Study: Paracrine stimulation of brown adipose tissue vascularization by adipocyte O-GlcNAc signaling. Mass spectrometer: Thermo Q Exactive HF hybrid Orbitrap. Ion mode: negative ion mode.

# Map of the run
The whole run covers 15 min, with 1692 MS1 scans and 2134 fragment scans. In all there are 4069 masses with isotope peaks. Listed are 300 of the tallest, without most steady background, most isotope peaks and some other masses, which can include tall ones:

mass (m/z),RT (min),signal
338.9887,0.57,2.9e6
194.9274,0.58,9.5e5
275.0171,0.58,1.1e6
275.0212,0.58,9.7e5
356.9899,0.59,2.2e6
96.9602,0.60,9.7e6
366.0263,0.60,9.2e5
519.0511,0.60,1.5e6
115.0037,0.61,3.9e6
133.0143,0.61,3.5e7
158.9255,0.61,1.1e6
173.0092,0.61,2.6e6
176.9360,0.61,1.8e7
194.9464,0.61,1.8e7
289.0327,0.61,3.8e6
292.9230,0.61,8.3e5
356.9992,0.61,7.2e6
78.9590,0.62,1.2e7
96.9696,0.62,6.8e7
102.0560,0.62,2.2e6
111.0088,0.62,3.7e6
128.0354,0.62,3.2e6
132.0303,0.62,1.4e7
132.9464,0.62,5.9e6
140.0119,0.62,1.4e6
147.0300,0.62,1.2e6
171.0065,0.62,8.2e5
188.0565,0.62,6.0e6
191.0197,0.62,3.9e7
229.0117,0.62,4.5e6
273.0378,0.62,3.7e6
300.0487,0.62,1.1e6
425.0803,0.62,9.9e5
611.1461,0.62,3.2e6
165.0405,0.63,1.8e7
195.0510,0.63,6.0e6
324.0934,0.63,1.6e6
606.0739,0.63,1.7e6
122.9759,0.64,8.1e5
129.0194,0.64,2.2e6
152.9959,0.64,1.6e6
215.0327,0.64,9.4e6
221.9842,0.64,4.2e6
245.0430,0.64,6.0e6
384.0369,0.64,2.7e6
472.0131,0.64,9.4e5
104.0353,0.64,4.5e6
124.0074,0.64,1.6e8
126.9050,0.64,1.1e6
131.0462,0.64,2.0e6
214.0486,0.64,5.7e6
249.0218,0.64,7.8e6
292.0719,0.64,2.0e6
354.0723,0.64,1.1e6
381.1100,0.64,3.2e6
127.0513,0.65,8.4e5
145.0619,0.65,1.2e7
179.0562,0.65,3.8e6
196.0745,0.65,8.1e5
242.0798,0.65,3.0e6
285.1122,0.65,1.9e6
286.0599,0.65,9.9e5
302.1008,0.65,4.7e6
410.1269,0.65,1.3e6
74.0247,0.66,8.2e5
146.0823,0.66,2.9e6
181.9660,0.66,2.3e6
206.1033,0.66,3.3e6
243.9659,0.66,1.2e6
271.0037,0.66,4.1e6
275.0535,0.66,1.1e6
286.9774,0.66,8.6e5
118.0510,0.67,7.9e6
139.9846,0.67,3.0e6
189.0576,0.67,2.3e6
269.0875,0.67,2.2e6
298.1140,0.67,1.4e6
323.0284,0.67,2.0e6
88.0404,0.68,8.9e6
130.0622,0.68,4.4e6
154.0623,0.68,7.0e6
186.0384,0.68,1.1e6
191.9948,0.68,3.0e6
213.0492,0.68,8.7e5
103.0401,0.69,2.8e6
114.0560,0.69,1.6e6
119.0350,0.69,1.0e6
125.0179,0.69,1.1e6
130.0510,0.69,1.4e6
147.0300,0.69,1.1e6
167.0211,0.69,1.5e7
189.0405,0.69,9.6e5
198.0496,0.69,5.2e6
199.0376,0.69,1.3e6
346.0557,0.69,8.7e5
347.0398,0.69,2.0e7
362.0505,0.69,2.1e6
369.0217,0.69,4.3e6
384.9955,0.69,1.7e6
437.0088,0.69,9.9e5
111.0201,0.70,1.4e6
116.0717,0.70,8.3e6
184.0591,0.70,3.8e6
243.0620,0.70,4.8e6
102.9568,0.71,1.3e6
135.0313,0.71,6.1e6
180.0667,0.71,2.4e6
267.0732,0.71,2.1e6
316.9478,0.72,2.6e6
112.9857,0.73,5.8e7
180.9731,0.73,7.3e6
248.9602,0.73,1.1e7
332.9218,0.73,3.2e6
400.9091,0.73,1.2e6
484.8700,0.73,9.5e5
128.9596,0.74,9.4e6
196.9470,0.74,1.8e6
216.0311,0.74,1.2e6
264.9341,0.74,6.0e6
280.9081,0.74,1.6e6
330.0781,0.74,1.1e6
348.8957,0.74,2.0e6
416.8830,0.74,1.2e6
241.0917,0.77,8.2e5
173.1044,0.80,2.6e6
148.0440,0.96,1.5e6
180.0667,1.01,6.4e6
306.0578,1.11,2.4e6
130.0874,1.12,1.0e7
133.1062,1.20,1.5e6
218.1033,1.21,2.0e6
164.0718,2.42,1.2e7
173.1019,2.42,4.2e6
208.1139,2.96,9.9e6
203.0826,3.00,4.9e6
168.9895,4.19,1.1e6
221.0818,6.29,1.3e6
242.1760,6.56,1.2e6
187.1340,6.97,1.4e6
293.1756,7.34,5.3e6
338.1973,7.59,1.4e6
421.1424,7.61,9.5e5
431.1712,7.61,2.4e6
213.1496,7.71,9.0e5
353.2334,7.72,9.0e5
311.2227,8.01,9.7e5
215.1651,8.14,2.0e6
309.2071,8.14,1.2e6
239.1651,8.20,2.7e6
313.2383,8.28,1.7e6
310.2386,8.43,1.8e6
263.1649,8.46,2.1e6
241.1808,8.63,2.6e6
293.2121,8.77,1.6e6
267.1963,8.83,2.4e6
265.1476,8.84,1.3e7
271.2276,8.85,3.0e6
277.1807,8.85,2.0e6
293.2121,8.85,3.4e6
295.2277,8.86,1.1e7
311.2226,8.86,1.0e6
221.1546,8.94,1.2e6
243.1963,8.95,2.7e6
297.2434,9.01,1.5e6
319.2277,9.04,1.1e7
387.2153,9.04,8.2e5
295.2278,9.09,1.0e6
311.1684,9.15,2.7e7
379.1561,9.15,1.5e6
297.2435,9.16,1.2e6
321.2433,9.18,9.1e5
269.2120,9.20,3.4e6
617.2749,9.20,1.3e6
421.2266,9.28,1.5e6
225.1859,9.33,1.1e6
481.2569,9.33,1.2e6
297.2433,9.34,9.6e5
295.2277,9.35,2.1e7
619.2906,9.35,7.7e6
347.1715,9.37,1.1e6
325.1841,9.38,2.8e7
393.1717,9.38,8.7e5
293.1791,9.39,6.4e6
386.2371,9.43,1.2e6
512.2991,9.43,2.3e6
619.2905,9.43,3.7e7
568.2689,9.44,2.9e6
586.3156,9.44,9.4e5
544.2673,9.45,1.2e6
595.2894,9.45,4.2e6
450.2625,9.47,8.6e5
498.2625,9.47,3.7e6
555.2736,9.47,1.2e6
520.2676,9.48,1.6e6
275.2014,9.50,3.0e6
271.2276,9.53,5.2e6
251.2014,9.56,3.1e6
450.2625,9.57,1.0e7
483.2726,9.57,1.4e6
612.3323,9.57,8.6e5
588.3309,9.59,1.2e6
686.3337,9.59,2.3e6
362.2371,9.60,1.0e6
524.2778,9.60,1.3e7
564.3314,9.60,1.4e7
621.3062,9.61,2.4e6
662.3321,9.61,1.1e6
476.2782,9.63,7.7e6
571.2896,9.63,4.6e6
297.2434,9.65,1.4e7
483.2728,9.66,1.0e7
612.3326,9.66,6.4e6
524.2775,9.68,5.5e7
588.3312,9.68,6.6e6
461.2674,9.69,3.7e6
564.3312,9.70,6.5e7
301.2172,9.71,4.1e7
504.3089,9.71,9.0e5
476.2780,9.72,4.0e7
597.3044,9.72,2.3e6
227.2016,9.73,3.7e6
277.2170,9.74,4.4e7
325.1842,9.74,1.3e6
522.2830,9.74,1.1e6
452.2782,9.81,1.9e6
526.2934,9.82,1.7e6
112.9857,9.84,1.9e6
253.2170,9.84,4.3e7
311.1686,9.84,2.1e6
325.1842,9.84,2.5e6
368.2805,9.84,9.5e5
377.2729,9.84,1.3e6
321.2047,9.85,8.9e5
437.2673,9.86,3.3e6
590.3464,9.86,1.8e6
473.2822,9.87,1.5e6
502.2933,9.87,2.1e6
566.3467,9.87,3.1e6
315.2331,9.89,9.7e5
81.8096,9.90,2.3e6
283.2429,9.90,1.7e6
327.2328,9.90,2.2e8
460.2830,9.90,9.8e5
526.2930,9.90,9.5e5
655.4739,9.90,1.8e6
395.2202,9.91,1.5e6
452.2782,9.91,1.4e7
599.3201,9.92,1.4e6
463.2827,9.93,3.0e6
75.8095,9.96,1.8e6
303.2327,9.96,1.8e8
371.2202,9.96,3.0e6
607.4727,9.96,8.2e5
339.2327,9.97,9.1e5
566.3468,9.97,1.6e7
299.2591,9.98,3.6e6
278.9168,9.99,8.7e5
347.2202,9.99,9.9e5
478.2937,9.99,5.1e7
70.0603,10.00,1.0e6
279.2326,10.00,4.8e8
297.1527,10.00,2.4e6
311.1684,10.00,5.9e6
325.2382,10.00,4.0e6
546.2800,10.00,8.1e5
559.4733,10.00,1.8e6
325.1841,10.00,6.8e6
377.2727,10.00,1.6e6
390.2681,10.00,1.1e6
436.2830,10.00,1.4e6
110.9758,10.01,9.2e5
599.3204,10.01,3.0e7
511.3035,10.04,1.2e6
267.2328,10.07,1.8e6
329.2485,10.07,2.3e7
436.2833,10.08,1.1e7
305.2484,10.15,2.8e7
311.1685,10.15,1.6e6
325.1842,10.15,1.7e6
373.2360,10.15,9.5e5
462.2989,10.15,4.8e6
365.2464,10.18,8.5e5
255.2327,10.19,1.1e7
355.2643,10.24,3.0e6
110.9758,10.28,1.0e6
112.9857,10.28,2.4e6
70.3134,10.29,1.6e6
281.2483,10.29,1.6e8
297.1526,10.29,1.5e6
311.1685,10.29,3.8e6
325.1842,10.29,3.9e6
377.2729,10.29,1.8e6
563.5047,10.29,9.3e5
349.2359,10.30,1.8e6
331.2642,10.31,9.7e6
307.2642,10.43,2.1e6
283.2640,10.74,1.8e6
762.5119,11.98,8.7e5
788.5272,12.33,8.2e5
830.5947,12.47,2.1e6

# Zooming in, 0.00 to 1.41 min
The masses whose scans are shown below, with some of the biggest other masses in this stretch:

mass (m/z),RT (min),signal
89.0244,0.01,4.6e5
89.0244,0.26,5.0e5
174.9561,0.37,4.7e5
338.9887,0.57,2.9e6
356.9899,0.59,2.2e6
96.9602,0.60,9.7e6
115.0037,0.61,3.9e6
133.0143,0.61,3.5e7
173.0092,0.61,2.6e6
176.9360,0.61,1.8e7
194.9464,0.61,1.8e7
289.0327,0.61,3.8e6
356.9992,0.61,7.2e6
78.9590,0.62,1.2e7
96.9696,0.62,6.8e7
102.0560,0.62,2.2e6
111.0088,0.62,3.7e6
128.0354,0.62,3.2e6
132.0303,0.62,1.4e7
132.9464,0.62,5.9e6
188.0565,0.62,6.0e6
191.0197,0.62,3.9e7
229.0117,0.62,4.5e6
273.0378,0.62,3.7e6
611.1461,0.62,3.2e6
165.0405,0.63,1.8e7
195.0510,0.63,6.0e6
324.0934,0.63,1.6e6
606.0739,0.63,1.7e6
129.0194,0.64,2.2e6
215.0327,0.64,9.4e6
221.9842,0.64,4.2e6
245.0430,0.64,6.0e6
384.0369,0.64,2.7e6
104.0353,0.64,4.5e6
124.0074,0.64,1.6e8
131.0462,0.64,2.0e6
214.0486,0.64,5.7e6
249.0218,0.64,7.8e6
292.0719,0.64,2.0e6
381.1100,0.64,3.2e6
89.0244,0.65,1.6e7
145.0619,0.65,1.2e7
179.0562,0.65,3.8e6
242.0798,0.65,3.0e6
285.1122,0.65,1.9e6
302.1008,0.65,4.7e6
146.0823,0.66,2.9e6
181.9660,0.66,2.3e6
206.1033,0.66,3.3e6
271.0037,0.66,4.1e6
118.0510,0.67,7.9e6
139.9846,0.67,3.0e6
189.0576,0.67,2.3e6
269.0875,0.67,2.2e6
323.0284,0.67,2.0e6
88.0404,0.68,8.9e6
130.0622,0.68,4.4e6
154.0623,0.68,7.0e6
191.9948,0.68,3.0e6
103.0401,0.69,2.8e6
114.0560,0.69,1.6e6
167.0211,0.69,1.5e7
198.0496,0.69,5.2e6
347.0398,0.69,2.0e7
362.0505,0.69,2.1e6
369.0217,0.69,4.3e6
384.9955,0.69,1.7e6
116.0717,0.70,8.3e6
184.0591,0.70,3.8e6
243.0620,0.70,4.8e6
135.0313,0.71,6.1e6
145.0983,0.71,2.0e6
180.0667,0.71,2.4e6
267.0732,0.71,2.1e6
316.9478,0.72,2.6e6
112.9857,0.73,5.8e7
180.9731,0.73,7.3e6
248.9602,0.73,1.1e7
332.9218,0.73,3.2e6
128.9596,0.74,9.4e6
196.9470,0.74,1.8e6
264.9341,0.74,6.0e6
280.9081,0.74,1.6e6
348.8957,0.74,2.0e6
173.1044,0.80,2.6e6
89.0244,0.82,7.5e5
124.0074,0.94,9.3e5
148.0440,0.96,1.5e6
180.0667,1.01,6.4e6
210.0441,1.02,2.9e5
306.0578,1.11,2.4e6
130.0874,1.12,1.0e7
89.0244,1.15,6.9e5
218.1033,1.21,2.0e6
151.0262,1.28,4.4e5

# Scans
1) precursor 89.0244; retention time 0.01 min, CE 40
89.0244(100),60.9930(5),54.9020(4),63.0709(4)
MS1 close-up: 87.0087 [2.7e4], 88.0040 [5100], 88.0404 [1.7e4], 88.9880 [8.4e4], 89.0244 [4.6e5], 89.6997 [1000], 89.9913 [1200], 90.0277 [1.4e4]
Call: Ion C3H5O3-, likely [M-H]- of C3H6O3; structure open.

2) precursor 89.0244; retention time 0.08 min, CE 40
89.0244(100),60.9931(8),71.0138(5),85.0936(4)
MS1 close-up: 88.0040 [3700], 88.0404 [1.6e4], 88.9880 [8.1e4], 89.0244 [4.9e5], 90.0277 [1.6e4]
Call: Ion C3H5O3-, likely [M-H]- of C3H6O3; structure open. Estimated probability 0.90.
Peaks: 60.9931 CHO3- loss of C2H4; 71.0138 C3H3O2- loss of H2O; 89.0244 precursor

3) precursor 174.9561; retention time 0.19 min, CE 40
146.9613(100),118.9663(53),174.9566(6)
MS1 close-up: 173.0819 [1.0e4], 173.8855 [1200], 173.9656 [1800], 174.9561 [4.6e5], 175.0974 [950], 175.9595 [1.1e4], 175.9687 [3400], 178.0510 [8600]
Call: Reads as calcium adduct ion (CaC3H3O6-). A better scan would help confirm this. Estimated probability 0.87.

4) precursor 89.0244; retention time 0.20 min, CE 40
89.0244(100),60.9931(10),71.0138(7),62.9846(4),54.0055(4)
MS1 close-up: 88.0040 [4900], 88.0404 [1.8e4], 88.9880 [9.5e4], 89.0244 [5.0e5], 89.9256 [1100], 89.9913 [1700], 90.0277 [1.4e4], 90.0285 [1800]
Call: Tentatively Dihydroxyacetone, O=C(CO)CO or a related isomer (C3H6O3, [M-H]-). Estimated probability 0.57. Likely class: Organooxygen compounds.
Peaks: 60.9931 CHO3- loss of C2H4; 71.0138 C3H3O2- loss of H2O; 89.0244 precursor
Structure candidates for C3H6O3 [M-H]-, most likely first: Dihydroxyacetone, O=C(CO)CO, p=0.44; 3-methyloxirane-2,2-diol, CC1OC1(O)O, p=0.09; Glyceraldehyde, O=CC(O)CO, p=0.04; not listed, p=0.43

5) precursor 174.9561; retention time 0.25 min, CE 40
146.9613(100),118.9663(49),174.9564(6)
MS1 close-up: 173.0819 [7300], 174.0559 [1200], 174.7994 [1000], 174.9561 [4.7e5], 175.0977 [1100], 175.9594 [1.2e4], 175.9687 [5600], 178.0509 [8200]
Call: Likely inorganic or metal-containing ion. Estimated probability 0.65.

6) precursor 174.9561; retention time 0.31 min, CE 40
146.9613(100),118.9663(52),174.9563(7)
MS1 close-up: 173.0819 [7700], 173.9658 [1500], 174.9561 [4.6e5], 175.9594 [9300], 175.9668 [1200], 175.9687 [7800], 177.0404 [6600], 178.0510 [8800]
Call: Reads as calcium adduct ion (CaC3H3O6-). A better scan would help confirm this. Estimated probability 0.87.

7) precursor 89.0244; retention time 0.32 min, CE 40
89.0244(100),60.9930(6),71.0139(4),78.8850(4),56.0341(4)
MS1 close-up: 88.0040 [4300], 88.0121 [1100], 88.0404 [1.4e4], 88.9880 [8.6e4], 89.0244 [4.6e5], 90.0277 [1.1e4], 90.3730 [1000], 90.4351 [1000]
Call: Ion C3H5O3-, likely [M-H]- of C3H6O3; structure open. Estimated probability 0.89.
Peaks: 60.9930 CHO3- loss of C2H4; 71.0139 C3H3O2- loss of H2O; 89.0244 precursor
Structure candidates for C3H6O3 [M-H]-, most likely first: Dihydroxyacetone, O=C(CO)CO, p=0.44; 3-methyloxirane-2,2-diol, CC1OC1(O)O, p=0.13; Glyceraldehyde, O=CC(O)CO, p=0.07; not listed, p=0.36

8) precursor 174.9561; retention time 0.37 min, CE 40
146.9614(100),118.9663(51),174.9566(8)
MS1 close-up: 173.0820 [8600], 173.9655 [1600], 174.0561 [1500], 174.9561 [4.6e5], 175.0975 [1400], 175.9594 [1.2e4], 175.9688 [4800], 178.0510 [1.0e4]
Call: Reads as calcium adduct ion (CaC3H3O6-). A better scan would help confirm this. Estimated probability 0.87.

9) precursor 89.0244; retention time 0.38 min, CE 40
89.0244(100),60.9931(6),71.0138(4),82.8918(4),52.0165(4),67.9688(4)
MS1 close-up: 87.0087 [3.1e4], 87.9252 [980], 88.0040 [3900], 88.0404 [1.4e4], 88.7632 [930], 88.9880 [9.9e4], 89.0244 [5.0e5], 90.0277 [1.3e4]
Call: Ion C3H5O3-, likely [M-H]- of C3H6O3; structure open.

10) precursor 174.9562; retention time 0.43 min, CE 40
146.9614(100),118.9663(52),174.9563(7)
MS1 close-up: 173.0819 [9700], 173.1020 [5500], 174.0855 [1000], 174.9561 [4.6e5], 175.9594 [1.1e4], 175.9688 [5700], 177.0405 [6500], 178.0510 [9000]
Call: Reads as calcium adduct ion (CaC3H3O6-). A better scan would help confirm this. Estimated probability 0.87.

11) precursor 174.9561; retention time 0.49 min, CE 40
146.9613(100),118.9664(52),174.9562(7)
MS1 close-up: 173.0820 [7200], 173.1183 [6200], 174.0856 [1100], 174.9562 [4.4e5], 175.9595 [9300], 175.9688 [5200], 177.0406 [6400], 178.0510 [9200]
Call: Likely inorganic or metal-containing ion. Estimated probability 0.65.

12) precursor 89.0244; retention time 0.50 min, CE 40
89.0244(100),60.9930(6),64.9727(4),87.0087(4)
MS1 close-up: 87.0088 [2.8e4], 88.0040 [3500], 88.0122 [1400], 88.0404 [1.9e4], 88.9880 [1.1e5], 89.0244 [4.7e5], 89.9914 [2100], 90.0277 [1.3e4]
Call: Ion C3H5O3-, likely [M-H]- of C3H6O3; structure open.

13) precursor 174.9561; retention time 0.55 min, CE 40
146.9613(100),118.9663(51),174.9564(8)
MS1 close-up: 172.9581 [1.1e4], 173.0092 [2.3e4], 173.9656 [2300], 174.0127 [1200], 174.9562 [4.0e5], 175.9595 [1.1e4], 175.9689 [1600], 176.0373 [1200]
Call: Reads as calcium adduct ion (CaC3H3O6-). A better scan would help confirm this. Estimated probability 0.87.

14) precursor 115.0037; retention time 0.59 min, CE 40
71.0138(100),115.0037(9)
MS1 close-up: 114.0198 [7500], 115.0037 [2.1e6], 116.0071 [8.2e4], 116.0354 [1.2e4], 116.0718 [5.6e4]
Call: Ion C4H3O4-, likely [M-H]- of C4H4O4; structure open. A better scan would help confirm this. Estimated probability 0.91.
Peaks: 71.0138 C3H3O2- loss of CO2; 115.0037 precursor
Structure candidates for C4H4O4 [M-H]-, most likely first: Fumaric acid, O=C(O)C=CC(=O)O, p=0.37; 2-oxooxetane-3-carboxylic acid, O=C(O)C1COC1=O, p=0.08; 3-hydroxy-4-oxobut-2-enoic acid, O=CC(O)=CC(=O)O, p=0.05; not listed, p=0.50

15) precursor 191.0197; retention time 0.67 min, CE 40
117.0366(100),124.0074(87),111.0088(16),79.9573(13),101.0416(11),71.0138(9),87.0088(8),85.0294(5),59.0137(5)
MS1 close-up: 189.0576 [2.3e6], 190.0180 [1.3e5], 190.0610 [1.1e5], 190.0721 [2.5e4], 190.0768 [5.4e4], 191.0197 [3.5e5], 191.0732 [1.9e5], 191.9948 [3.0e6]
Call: Composition C6H7O7-; not identified further. Much of the strong signal is not assigned to this ion.

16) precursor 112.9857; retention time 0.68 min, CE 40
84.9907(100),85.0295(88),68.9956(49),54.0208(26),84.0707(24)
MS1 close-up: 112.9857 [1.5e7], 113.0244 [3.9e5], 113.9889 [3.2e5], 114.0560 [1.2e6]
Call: Ion C2F3O2-, likely [M-H]- of C2HF3O2; structure open. Estimated probability 0.86.
Peaks: 68.9956 CF3- loss of CO2; 84.9907 CF3O- loss of CO
Structure candidates for C2HF3O2 [M-H]-, most likely first: Trifluoroacetic acid, O=C(O)C(F)(F)F, p=0.39; 2,2-difluoro-2-hydroxyacetyl fluoride, O=C(F)C(O)(F)F, p=0.25; fluoro 2,2-difluoroacetate, O=C(OF)C(F)F, p=0.06; not listed, p=0.30

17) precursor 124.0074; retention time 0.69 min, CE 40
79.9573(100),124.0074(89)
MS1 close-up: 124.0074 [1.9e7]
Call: Likely inorganic or metal-containing ion. Estimated probability 0.80.

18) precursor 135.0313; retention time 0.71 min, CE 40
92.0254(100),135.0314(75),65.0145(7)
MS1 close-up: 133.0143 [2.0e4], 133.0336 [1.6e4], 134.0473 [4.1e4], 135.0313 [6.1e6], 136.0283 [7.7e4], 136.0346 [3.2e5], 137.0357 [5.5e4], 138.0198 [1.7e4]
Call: Composition C5H3N4O-; not identified further. Estimated probability 0.98. Likely class: Imidazopyrimidines. A better scan would help confirm this.
Peaks: 65.0145 C3HN2- loss of C2H2N2O; 92.0254 C4H2N3- loss of HNCO; 135.0314 precursor

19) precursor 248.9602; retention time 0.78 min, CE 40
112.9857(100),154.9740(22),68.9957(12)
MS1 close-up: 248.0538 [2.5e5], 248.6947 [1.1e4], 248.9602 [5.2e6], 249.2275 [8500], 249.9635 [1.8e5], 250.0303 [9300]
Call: Elutes with scan 16, and the two masses fit one molecule, C2HF3O2, as [M-H]- there and [2M+Na-2H]- here. From this scan alone: Likely inorganic or metal-containing ion. Estimated probability 0.80.

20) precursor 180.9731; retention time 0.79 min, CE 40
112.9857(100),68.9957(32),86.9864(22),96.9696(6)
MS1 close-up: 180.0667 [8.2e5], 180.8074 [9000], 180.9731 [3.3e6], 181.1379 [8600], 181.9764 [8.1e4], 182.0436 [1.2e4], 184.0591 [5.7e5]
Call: Appears at about the same time as scan 16, and together they fit one molecule, C2HF3O2, as [M-H]- there and [M-H+HCOONa]- here. [M-H+HCOONa]- of C2HF3O2, probably Trifluoroacetic acid, O=C(O)C(F)(F)F. Another ion of the same compound would help confirm this. Estimated probability 0.77.
Peaks: 68.9957 CF3- loss of C2HNaO4; 86.9864 CHFNaO2- loss of C2F2O2; 112.9857 C2F3O2- loss of CHNaO2

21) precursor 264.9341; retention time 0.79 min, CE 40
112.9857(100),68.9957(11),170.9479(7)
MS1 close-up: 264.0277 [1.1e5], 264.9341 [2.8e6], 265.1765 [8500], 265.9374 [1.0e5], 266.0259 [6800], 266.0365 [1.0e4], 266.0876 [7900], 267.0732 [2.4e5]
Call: Reads as salt cluster ion (C4H4O8Na2K-). Estimated probability 0.96.

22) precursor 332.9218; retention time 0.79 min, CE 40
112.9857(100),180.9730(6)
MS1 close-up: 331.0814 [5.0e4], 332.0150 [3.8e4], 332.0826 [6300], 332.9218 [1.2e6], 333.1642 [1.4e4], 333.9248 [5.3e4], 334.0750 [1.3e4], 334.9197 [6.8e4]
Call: Reads as salt cluster ion (C5HO6F6NaK-). Estimated probability 0.95.

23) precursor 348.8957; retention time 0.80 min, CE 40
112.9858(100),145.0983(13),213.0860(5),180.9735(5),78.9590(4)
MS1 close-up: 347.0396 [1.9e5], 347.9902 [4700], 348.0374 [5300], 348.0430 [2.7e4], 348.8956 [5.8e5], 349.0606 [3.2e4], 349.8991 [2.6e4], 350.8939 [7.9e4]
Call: Reads as salt cluster ion (C5H3O8F3NaK2-). Estimated probability 0.91.

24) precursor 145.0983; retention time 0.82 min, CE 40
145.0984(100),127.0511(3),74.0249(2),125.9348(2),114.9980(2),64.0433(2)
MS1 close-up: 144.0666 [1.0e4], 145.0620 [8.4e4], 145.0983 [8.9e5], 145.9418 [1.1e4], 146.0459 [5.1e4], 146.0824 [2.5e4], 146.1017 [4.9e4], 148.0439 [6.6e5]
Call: Ion formula probably C6H13N2O2-.

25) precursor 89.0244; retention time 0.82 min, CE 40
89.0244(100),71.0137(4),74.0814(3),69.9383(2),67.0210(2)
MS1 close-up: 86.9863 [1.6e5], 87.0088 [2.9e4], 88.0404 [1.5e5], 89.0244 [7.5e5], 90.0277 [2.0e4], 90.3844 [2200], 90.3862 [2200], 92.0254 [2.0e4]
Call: Ion C3H5O3-, likely [M-H]- of C3H6O3; structure open.

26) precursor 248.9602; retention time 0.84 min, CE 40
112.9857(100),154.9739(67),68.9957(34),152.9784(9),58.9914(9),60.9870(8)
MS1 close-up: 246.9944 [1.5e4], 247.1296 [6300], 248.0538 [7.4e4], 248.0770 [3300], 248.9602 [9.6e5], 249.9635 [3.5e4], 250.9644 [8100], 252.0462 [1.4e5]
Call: Comes out with scan 20, and together they fit one molecule, C2HF3O2, as [M-H+HCOONa]- there and [2M+Na-2H]- here. Without that clue: Likely inorganic or metal-containing ion. Estimated probability 0.80.

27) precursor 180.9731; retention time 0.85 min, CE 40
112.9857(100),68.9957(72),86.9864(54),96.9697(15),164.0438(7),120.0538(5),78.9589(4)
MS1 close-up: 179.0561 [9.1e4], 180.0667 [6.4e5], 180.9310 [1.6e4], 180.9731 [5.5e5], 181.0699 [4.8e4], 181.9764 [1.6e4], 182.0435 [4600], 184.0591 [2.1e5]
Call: Appears at about the same time as scan 16, and the two masses fit one molecule, C2HF3O2, as [M-H]- there and [M-H+HCOONa]- here. [M-H+HCOONa]- of C2HF3O2, probably Trifluoroacetic acid, O=C(O)C(F)(F)F. Another ion of the same compound would help confirm this. Estimated probability 0.74.
Peaks: 68.9957 CF3- loss of C2HNaO4; 86.9864 CHFNaO2- loss of C2F2O2; 112.9857 C2F3O2- loss of CHNaO2

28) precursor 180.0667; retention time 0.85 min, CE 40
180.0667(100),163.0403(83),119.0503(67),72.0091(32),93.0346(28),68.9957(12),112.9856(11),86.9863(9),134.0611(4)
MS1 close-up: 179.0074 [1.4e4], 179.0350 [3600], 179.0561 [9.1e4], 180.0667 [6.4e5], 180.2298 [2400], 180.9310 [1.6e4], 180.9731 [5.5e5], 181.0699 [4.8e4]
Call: [M-H]- of C9H11NO3, probably Tyrosine, NC(Cc1ccc(O)cc1)C(=O)O. Estimated probability 0.88. Likely class: Carboxylic acids and derivatives.
Peaks: 72.0091 C2H2NO2- loss of C7H8O; 93.0346 C6H5O- loss of C3H5NO2; 119.0503 C8H7O- loss of CH3NO2; 134.0611 C8H8NO- loss of CH2O2; 163.0403 C9H7O3- loss of NH3; 180.0667 precursor
Structure candidates for C9H11NO3 [M-H]-, most likely first: Tyrosine, NC(Cc1ccc(O)cc1)C(=O)O, p=0.88; 2-amino-3-(6-oxocyclohexa-2,4-dien-1-yl)propanoic acid, NC(CC1C=CC=CC1=O)C(=O)O, p=0.03; not listed, p=0.09

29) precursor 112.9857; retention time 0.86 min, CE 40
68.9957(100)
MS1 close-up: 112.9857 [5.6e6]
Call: Elutes with scan 20, and the two masses fit one molecule, C2HF3O2, as [M-H+HCOONa]- there and [M-H]- here. [M-H]- of C2HF3O2, probably Trifluoroacetic acid, O=C(O)C(F)(F)F. A better scan would help confirm this. Estimated probability 0.77.
Peaks: 68.9957 CF3- loss of CO2
Structure candidates for C2HF3O2 [M-H]-, most likely first: Trifluoroacetic acid, O=C(O)C(F)(F)F, p=0.77; not listed, p=0.23

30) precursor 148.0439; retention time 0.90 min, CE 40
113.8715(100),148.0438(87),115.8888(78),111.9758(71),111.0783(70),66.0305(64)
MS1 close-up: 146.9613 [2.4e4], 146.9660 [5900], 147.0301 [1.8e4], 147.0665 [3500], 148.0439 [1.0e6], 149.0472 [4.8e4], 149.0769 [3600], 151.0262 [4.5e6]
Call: Ion formula probably C5H10NO2S-. Much of the strong signal is not assigned to this ion.

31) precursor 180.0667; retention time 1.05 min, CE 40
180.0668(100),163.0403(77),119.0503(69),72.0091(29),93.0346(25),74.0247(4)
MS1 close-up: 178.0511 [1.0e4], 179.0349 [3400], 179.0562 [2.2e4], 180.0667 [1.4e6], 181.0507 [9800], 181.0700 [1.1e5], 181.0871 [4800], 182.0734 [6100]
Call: Putatively Tyrosine (C9H11NO3, [M-H]-): NC(Cc1ccc(O)cc1)C(=O)O Regioisomers cannot be ruled out by MS2. Class: Organic acids and derivatives > Carboxylic acids and derivatives.
Peaks: 72.0091 C2H2NO2- loss of C7H8O; 74.0247 C2H4NO2- glycinate; 93.0346 C6H5O- loss of C3H5NO2; 119.0503 C8H7O- loss of CH3NO2; 163.0403 C9H7O3- loss of NH3; 180.0668 precursor

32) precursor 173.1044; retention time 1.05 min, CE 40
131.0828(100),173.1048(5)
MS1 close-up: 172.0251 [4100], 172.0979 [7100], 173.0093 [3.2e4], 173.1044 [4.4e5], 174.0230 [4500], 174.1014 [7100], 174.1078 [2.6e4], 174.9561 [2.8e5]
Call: [M-H]- of C6H14N4O2: Arginine, NC(N)=NCCCC(N)C(=O)O. Estimated probability 0.92. Likely class: Carboxylic acids and derivatives.
Peaks: 131.0828 C5H11N2O2- loss of CH2N2; 173.1048 precursor
Structure candidates for C6H14N4O2 [M-H]-, most likely first: Arginine, NC(N)=NCCCC(N)C(=O)O, p=0.92; not listed, p=0.08

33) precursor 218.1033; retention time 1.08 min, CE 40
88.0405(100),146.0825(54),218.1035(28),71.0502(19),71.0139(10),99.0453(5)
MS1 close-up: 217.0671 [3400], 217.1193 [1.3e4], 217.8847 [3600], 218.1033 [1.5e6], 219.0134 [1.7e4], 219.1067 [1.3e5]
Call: [M-H]- of pantothenic acid (C9H17NO5); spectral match. N(CCC(=O)O)C(=O)C(O)C(C)(C)CO.
Peaks: 71.0139 C3H3O2- loss of C6H13NO3; 71.0502 C4H7O- loss of C5H9NO4; 88.0405 C3H6NO2- loss of C6H10O3; 99.0453 C5H7O2- loss of C4H9NO3; 146.0825 C6H12NO3- loss of C3H4O2; 218.1035 precursor

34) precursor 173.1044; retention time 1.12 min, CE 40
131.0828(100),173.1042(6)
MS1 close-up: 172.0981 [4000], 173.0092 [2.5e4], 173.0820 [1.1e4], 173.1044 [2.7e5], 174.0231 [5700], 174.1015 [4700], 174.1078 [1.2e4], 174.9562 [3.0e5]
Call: Ion C6H13N4O2-, likely [M-H]- of C6H14N4O2; structure open. Estimated probability 1.00. Likely class: Carboxylic acids and derivatives.
Peaks: 131.0828 C5H11N2O2- loss of CH2N2; 173.1042 precursor
Structure candidates for C6H14N4O2 [M-H]-, most likely first: Arginine, NC(N)=NCCCC(N)C(=O)O, p=0.46; 2-amino-4-[carbamimidoyl(methyl)amino]butanoic acid, CN(CCC(N)C(=O)O)C(=N)N, p=0.05; not listed, p=0.49

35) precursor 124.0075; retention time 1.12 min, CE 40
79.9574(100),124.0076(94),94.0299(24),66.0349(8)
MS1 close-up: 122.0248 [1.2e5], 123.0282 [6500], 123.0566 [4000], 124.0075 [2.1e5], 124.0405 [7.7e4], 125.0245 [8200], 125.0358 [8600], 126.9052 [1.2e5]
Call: [M-H]- of C2H7NO3S: Taurine, NCCS(=O)(=O)O. Estimated probability 0.96.
Structure candidates for C2H7NO3S [M-H]-, most likely first: Taurine, NCCS(=O)(=O)O, p=0.96; not listed, p=0.04

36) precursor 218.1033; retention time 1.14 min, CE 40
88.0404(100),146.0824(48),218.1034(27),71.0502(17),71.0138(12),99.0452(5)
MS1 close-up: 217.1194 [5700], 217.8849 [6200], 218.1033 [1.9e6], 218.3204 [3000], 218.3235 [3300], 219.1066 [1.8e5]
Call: [M-H]- of pantothenic acid (C9H17NO5); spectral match. CC(C)(CO)C(O)C(=O)NCCC(=O)O. (Organic oxygen compounds > Organooxygen compounds).
Peaks: 71.0138 C3H3O2- loss of C6H13NO3; 71.0502 C4H7O- loss of C5H9NO4; 88.0404 C3H6NO2- loss of C6H10O3; 99.0452 C5H7O2- loss of C4H9NO3; 146.0824 C6H12NO3- loss of C3H4O2; 218.1034 precursor

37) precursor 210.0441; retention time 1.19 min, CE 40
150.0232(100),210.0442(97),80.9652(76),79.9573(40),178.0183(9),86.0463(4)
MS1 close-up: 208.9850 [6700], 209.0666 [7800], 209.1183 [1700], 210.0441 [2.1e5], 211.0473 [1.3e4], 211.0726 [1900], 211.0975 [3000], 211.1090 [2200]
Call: Composition C6H12NO5S-; not identified further. Estimated probability 1.00. Likely class: Carboxylic acids and derivatives.
Peaks: 80.9652 HO3S- loss of C6H11NO2; 150.0232 C4H8NO3S- loss of C2H4O2; 178.0183 C5H8NO4S- loss of CH4O; 210.0442 precursor

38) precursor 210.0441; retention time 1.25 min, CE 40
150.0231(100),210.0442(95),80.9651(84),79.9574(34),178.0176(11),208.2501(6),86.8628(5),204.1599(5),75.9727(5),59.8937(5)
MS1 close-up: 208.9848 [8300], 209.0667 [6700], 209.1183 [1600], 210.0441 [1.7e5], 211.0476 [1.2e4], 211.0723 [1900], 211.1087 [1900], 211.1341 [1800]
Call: Composition C6H12NO5S-; not identified further. Estimated probability 1.00. Likely class: Carboxylic acids and derivatives.
Peaks: 80.9651 HO3S- loss of C6H11NO2; 150.0231 C4H8NO3S- loss of C2H4O2; 178.0176 C5H8NO4S- loss of CH4O; 210.0442 precursor

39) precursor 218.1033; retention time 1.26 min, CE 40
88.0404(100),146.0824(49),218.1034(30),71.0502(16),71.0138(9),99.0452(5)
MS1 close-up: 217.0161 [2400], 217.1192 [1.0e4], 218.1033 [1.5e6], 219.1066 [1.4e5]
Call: [M-H]- of pantothenic acid (C9H17NO5); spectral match. CC(C)(CO)C(O)C(=O)NCCC(=O)O A positional isomer or stereoisomer could give the same spectrum.
Peaks: 71.0138 C3H3O2- loss of C6H13NO3; 71.0502 C4H7O- loss of C5H9NO4; 88.0404 C3H6NO2- loss of C6H10O3; 99.0452 C5H7O2- loss of C4H9NO3; 146.0824 C6H12NO3- loss of C3H4O2; 218.1034 precursor

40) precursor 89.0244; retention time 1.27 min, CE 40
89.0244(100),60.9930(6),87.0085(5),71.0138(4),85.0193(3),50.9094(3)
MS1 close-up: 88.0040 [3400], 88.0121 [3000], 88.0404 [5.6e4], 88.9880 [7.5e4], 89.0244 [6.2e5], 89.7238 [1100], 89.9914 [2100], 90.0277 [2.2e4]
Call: Ion C3H5O3-, likely [M-H]- of C3H6O3; structure open. Estimated probability 0.98.
Peaks: 60.9930 CHO3- loss of C2H4; 71.0138 C3H3O2- loss of H2O; 89.0244 precursor
Structure candidates for C3H6O3 [M-H]-, most likely first: Dihydroxyacetone, O=C(CO)CO, p=0.44; Lactic acid, CC(O)C(=O)O, p=0.22; Glyceraldehyde, O=CC(O)CO, p=0.09; not listed, p=0.25

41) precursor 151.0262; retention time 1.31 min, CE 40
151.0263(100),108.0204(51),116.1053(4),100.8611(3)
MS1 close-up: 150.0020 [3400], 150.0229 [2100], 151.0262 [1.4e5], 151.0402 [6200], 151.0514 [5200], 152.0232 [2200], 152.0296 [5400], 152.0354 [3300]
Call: Composition C5H3N4O2-; not identified further. Estimated probability 1.00.
Peaks: 108.0204 C4H2N3O- loss of HNCO; 151.0263 precursor

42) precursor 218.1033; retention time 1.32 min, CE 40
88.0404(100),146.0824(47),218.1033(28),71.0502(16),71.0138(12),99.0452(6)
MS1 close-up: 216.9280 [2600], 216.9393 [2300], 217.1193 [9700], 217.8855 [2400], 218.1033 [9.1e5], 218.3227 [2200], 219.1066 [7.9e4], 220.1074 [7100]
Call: Level 2: pantothenic acid | C9H17NO5 | [M-H]- | C(C)(C)(CO)C(O)C(=O)NCCC(=O)O Regioisomers cannot be ruled out by MS2.
Peaks: 71.0138 C3H3O2- loss of C6H13NO3; 71.0502 C4H7O- loss of C5H9NO4; 88.0404 C3H6NO2- loss of C6H10O3; 99.0452 C5H7O2- loss of C4H9NO3; 146.0824 C6H12NO3- loss of C3H4O2; 218.1033 precursor

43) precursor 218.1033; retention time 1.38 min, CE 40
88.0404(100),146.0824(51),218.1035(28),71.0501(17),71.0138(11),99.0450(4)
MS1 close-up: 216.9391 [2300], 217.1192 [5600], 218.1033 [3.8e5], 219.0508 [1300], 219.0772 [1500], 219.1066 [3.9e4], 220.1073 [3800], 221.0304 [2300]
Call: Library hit: pantothenic acid; C9H17NO5; [M-H]-; CC(C)(CO)C(O)C(=O)NCCC(=O)O. Regioisomers cannot be ruled out by MS2.
Peaks: 71.0138 C3H3O2- loss of C6H13NO3; 71.0501 C4H7O- loss of C5H9NO4; 88.0404 C3H6NO2- loss of C6H10O3; 99.0450 C5H7O2- loss of C4H9NO3; 146.0824 C6H12NO3- loss of C3H4O2; 218.1035 precursor

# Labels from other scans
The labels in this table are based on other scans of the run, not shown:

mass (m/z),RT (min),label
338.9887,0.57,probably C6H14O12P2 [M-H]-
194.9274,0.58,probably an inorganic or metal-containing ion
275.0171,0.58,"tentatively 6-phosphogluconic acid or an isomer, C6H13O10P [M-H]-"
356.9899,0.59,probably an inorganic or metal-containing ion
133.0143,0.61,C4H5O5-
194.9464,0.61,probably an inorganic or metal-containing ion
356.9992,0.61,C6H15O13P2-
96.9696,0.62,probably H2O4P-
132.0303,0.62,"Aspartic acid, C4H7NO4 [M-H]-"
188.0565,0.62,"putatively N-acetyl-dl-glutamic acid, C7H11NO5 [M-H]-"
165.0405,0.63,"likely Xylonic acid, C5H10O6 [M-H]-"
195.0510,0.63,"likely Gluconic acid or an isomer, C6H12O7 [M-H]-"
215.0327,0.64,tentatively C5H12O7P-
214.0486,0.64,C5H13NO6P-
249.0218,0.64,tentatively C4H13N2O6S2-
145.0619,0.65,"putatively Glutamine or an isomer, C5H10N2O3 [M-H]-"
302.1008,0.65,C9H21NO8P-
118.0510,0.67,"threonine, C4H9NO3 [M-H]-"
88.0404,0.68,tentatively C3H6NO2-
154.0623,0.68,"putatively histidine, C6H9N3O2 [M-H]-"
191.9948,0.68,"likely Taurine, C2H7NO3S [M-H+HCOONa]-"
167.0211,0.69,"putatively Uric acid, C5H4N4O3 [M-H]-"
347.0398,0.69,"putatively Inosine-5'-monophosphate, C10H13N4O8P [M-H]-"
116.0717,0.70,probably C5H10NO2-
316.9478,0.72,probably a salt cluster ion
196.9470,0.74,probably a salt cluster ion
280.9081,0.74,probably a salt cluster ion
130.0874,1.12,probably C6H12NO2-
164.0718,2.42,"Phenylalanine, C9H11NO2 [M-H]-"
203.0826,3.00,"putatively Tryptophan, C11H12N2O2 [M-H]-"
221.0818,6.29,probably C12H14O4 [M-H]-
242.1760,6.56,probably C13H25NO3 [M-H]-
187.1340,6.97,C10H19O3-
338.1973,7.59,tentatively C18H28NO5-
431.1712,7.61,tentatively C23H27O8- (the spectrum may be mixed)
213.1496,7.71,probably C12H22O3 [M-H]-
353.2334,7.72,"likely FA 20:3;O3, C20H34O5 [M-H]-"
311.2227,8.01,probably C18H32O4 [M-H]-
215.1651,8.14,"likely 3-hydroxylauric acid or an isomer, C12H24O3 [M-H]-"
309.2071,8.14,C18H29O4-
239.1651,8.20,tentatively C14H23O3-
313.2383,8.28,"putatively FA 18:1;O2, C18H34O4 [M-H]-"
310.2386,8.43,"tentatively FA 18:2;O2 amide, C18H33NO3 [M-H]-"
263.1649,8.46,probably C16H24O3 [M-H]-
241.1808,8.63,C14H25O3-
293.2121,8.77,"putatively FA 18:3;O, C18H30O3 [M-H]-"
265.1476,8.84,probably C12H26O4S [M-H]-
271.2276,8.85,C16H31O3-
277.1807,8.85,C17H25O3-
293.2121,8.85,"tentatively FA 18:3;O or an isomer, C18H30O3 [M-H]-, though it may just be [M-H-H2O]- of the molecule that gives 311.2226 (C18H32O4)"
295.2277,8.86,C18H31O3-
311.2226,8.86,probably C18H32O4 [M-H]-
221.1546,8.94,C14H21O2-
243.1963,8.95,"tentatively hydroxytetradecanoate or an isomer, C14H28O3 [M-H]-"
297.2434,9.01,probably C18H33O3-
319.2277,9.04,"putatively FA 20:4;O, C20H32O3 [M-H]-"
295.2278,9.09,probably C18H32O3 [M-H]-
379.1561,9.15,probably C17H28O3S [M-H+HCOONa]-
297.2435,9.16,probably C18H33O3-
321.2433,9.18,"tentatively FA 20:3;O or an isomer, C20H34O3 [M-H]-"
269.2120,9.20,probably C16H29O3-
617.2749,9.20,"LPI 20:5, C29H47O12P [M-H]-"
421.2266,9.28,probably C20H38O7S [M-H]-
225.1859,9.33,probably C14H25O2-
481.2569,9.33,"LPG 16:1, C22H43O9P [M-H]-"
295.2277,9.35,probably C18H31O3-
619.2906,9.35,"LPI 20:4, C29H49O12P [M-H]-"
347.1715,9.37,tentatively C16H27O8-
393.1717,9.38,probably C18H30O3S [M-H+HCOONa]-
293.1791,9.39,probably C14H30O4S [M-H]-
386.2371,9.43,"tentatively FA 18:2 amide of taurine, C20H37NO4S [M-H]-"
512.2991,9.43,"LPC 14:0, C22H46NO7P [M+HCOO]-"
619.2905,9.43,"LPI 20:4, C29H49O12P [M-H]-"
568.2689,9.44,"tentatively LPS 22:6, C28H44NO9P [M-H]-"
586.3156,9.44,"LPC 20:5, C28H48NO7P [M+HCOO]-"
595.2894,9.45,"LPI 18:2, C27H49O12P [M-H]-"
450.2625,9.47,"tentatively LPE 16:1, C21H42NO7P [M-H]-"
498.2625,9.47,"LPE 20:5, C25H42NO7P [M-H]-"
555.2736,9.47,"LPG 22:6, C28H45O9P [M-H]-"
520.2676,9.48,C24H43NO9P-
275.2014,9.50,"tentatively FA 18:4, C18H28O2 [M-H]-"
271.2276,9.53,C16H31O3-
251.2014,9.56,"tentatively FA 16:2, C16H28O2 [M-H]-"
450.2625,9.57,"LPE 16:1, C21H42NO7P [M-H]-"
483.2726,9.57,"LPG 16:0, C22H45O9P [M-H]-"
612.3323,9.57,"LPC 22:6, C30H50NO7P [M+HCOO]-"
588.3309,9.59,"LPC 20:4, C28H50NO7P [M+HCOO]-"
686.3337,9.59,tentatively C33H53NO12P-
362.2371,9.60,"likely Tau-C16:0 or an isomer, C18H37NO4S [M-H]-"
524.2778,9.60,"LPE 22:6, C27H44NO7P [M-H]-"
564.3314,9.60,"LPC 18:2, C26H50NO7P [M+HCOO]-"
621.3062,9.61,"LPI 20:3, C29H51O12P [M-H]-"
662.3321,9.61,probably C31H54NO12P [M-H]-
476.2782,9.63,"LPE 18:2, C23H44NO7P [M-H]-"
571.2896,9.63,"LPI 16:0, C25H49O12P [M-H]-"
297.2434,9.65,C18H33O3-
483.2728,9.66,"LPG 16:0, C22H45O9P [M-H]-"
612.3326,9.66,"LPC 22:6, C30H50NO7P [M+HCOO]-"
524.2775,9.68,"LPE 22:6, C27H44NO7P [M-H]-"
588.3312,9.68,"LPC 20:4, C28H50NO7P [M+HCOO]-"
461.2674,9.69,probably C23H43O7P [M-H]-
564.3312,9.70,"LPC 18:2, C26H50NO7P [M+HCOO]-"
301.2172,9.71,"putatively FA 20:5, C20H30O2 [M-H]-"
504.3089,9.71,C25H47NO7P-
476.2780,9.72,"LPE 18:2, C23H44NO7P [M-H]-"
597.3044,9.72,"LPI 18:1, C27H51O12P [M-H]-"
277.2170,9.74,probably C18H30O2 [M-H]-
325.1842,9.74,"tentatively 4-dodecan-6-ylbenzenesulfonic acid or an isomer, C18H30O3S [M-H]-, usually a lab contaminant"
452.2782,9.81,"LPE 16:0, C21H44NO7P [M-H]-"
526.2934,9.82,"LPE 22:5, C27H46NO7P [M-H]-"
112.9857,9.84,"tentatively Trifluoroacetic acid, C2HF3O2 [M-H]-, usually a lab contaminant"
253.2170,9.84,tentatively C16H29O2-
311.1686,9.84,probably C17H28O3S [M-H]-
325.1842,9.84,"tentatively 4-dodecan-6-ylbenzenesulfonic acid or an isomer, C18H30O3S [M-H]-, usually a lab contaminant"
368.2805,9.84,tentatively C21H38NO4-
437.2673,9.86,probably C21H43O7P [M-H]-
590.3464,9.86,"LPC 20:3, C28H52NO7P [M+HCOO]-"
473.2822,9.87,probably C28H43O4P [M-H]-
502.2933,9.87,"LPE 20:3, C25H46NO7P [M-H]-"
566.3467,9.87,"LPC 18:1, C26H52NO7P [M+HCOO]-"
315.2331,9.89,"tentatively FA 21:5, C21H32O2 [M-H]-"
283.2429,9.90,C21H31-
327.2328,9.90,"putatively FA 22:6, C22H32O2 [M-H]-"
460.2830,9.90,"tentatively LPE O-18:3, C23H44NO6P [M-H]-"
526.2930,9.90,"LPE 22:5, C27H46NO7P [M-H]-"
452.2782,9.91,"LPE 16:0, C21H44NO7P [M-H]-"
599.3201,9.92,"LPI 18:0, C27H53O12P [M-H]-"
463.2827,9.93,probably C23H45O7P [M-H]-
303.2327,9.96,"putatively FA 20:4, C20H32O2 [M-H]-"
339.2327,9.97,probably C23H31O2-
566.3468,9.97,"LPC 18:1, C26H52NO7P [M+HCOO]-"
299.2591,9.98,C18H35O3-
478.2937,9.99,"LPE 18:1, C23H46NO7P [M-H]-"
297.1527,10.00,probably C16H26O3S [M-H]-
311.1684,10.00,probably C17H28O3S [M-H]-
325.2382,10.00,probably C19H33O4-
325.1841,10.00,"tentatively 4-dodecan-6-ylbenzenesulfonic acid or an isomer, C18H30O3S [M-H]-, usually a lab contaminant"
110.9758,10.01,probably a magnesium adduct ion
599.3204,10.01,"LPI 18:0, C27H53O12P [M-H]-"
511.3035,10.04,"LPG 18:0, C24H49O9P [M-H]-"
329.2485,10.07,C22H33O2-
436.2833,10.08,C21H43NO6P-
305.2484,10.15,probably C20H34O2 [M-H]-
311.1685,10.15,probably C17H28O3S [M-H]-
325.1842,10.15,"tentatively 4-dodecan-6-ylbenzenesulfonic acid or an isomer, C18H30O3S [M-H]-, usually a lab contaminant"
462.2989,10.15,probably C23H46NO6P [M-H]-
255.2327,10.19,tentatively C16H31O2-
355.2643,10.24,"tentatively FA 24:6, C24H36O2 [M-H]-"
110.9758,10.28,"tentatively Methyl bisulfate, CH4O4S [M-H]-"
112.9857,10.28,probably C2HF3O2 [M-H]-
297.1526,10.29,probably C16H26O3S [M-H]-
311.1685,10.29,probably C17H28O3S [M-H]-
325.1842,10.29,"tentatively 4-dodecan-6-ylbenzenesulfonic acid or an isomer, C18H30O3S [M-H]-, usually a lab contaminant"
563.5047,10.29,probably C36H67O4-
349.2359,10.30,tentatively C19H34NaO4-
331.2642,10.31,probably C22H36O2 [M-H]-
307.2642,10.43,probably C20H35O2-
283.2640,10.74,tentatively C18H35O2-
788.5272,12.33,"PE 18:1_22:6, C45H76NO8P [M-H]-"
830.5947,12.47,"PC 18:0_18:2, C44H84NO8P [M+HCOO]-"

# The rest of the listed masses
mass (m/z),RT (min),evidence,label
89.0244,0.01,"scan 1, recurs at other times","probably C3H6O3 [M-H]- (perhaps background, or a peak's tail)"
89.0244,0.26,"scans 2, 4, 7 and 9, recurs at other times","tentatively Dihydroxyacetone or an isomer, C3H6O3 [M-H]- (perhaps background, or a peak's tail)"
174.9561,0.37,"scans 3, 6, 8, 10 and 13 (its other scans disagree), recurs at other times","probably a calcium adduct ion (perhaps background, or a peak's tail)"
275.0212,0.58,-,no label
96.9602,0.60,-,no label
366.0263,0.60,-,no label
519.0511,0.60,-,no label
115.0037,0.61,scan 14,probably C4H4O4 [M-H]-
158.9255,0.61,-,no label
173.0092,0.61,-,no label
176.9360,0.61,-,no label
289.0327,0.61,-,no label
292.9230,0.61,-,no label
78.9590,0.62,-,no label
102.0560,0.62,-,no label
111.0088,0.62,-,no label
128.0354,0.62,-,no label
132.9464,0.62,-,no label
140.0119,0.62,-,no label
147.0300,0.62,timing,probably [M-H-H2O]- of the molecule that gives 165.0405 (likely Xylonic acid)
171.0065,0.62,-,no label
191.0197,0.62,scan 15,probably C6H7O7- (the spectrum may be mixed)
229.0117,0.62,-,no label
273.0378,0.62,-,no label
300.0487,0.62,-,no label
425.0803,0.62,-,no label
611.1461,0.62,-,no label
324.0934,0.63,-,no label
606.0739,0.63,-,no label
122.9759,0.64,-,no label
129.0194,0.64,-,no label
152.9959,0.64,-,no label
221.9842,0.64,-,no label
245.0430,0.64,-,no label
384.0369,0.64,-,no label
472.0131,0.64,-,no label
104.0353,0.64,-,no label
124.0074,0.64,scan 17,probably an inorganic or metal-containing ion
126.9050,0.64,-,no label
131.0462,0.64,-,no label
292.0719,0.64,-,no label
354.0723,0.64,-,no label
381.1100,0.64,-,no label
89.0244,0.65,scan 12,probably C3H6O3 [M-H]-
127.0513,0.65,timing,probably [M-H-H2O]- of the molecule that gives 145.0619 (putatively Glutamine or an isomer)
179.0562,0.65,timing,probably [2M-H]- of the molecule that gives 89.0244 (C3H6O3)
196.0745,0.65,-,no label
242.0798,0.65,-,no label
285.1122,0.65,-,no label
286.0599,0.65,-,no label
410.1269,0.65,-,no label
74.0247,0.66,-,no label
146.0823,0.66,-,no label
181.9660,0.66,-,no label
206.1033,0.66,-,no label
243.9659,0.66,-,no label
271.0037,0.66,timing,probably [2M+Na-2H]- of the molecule that gives 191.9948 (likely Taurine)
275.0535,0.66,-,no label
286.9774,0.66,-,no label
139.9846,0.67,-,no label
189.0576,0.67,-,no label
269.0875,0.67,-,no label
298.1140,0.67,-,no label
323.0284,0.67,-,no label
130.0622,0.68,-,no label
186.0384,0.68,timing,probably [M-H+HCOONa]- of the molecule that gives 118.0510 (threonine)
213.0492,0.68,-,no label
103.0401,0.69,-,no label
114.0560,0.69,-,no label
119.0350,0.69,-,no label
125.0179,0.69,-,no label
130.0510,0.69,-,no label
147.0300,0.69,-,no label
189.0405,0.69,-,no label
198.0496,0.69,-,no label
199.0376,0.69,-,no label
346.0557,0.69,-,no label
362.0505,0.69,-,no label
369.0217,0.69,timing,probably [M+Na-2H]- of the molecule that gives 347.0398 (putatively Inosine-5'-monophosphate)
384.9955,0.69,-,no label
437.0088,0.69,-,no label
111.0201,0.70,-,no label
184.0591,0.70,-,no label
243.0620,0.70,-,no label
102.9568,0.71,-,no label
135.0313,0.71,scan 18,probably C5H3N4O-
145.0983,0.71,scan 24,tentatively C6H13N2O2-
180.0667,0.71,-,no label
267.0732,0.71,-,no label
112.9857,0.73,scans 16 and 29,"likely Trifluoroacetic acid, C2HF3O2 [M-H]-, usually a lab contaminant"
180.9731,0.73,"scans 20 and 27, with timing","probably [M-H+HCOONa]- of the molecule that gives 112.9857 (likely Trifluoroacetic acid), usually a lab contaminant"
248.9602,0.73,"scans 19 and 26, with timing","probably [2M+Na-2H]- of the molecule that gives 112.9857 (likely Trifluoroacetic acid), usually a lab contaminant"
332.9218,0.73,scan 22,probably a salt cluster ion
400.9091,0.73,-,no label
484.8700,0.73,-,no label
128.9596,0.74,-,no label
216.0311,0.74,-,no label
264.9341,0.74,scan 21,probably a salt cluster ion
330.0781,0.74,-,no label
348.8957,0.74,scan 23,probably a salt cluster ion
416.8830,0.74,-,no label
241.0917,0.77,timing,probably [M-H+HCOONa]- of the molecule that gives 173.1044 (Arginine)
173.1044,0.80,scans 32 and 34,"Arginine, C6H14N4O2 [M-H]-"
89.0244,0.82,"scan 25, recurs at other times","probably C3H6O3 [M-H]- (perhaps background, or a peak's tail)"
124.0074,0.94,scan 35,"Taurine, C2H7NO3S [M-H]-"
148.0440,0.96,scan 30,tentatively C5H10NO2S- (the spectrum may be mixed)
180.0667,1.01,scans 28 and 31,"likely Tyrosine, C9H11NO3 [M-H]-"
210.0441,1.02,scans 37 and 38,C6H12NO5S-
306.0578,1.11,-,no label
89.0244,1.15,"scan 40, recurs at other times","probably C3H6O3 [M-H]- (perhaps background, or a peak's tail)"
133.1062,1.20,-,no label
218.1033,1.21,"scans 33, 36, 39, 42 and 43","putatively pantothenic acid, C9H17NO5 [M-H]-"
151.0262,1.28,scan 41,C5H3N4O2-
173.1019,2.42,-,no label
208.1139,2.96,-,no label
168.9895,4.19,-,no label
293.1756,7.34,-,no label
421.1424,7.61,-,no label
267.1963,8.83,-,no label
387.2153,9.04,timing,probably [M-H+HCOONa]- of the molecule that gives 319.2277 (putatively FA 20:4;O)
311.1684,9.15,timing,probably [M-H]- of the molecule that gives 379.1561 (C17H28O3S)
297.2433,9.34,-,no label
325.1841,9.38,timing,probably [M-H]- of the molecule that gives 393.1717 (C18H30O3S)
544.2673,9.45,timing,probably [M+HCOO]- of the molecule that gives 498.2625 (LPE 20:5)
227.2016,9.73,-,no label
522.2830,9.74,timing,probably [M+HCOO]- of the molecule that gives 476.2780 (LPE 18:2)
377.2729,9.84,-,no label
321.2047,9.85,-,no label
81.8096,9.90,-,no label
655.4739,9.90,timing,probably [2M-H]- of the molecule that gives 327.2328 (putatively FA 22:6)
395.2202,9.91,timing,probably [M-H+HCOONa]- of the molecule that gives 327.2328 (putatively FA 22:6)
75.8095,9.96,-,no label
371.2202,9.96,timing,probably [M-H+HCOONa]- of the molecule that gives 303.2327 (putatively FA 20:4)
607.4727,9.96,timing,probably [2M-H]- of the molecule that gives 303.2327 (putatively FA 20:4)
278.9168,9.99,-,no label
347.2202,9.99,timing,probably [M-H+HCOONa]- of the molecule that gives 325.2382 (C18H32O2)
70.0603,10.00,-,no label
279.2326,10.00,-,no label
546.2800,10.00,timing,probably [M-H+HCOONa]- of the molecule that gives 478.2937 (LPE 18:1)
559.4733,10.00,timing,probably [2M-H]- of the molecule that gives 325.2382 (C18H32O2)
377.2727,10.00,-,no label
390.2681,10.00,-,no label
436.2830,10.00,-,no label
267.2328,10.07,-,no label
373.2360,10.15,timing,probably [M-H+HCOONa]- of the molecule that gives 305.2484 (C20H34O2)
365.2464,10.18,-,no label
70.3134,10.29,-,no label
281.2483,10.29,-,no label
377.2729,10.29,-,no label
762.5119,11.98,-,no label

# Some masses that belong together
- At 0.63 min, 2 masses probably come from one molecule, likely Xylonic acid (C5H10O6): 165.0405 [M-H]- and 147.0300 [M-H-H2O]-.
- At 0.65 min, 2 masses probably come from one molecule, putatively Glutamine or an isomer (C5H10N2O3): 145.0619 [M-H]- and 127.0513 [M-H-H2O]-.
- At 0.65 min, 2 masses probably come from one molecule, C3H6O3: 89.0244 [M-H]- and 179.0562 [2M-H]-.
- At 0.67 min, 2 masses probably come from one molecule, threonine (C4H9NO3): 118.0510 [M-H]- and 186.0384 [M-H+HCOONa]-.
- At 0.68 min, 2 masses probably come from one molecule, likely Taurine (C2H7NO3S): 191.9948 [M-H+HCOONa]- and 271.0037 [2M+Na-2H]-.
- At 0.69 min, 2 masses probably come from one molecule, putatively Inosine-5'-monophosphate (C10H13N4O8P): 347.0398 [M-H]- and 369.0217 [M+Na-2H]-.
- At 0.73 min, 3 masses probably come from one molecule, likely Trifluoroacetic acid (C2HF3O2), usually a lab contaminant: 112.9857 [M-H]-, 180.9731 [M-H+HCOONa]- and 248.9602 [2M+Na-2H]-.
- At 0.80 min, 2 masses probably come from one molecule, Arginine (C6H14N4O2): 173.1044 [M-H]- and 241.0917 [M-H+HCOONa]-.
- At 9.04 min, 2 masses probably come from one molecule, putatively FA 20:4;O (C20H32O3): 319.2277 [M-H]- and 387.2153 [M-H+HCOONa]-.
- At 9.15 min, 2 masses probably come from one molecule, C17H28O3S: 379.1561 [M-H+HCOONa]- and 311.1684 [M-H]-.
- At 9.38 min, 2 masses probably come from one molecule, C18H30O3S: 393.1717 [M-H+HCOONa]- and 325.1841 [M-H]-.
- At 9.47 min, 2 masses probably come from one molecule, LPE 20:5 (C25H42NO7P): 498.2625 [M-H]- and 544.2673 [M+HCOO]-.
- At 9.72 min, 2 masses probably come from one molecule, LPE 18:2 (C23H44NO7P): 476.2780 [M-H]- and 522.2830 [M+HCOO]-.
- At 9.90 min, 3 masses probably come from one molecule, putatively FA 22:6 (C22H32O2): 327.2328 [M-H]-, 395.2202 [M-H+HCOONa]- and 655.4739 [2M-H]-.
- At 9.96 min, 3 masses probably come from one molecule, putatively FA 20:4 (C20H32O2): 303.2327 [M-H]-, 371.2202 [M-H+HCOONa]- and 607.4727 [2M-H]-.
- At 9.99 min, 2 masses probably come from one molecule, LPE 18:1 (C23H46NO7P): 478.2937 [M-H]- and 546.2800 [M-H+HCOONa]-.
- At 10.00 min, 3 masses probably come from one molecule, C18H32O2: 325.2382 [M+HCOO]-, 347.2202 [M-H+HCOONa]- and 559.4733 [2M-H]-.
- At 10.15 min, 2 masses probably come from one molecule, C20H34O2: 305.2484 [M-H]- and 373.2360 [M-H+HCOONa]-.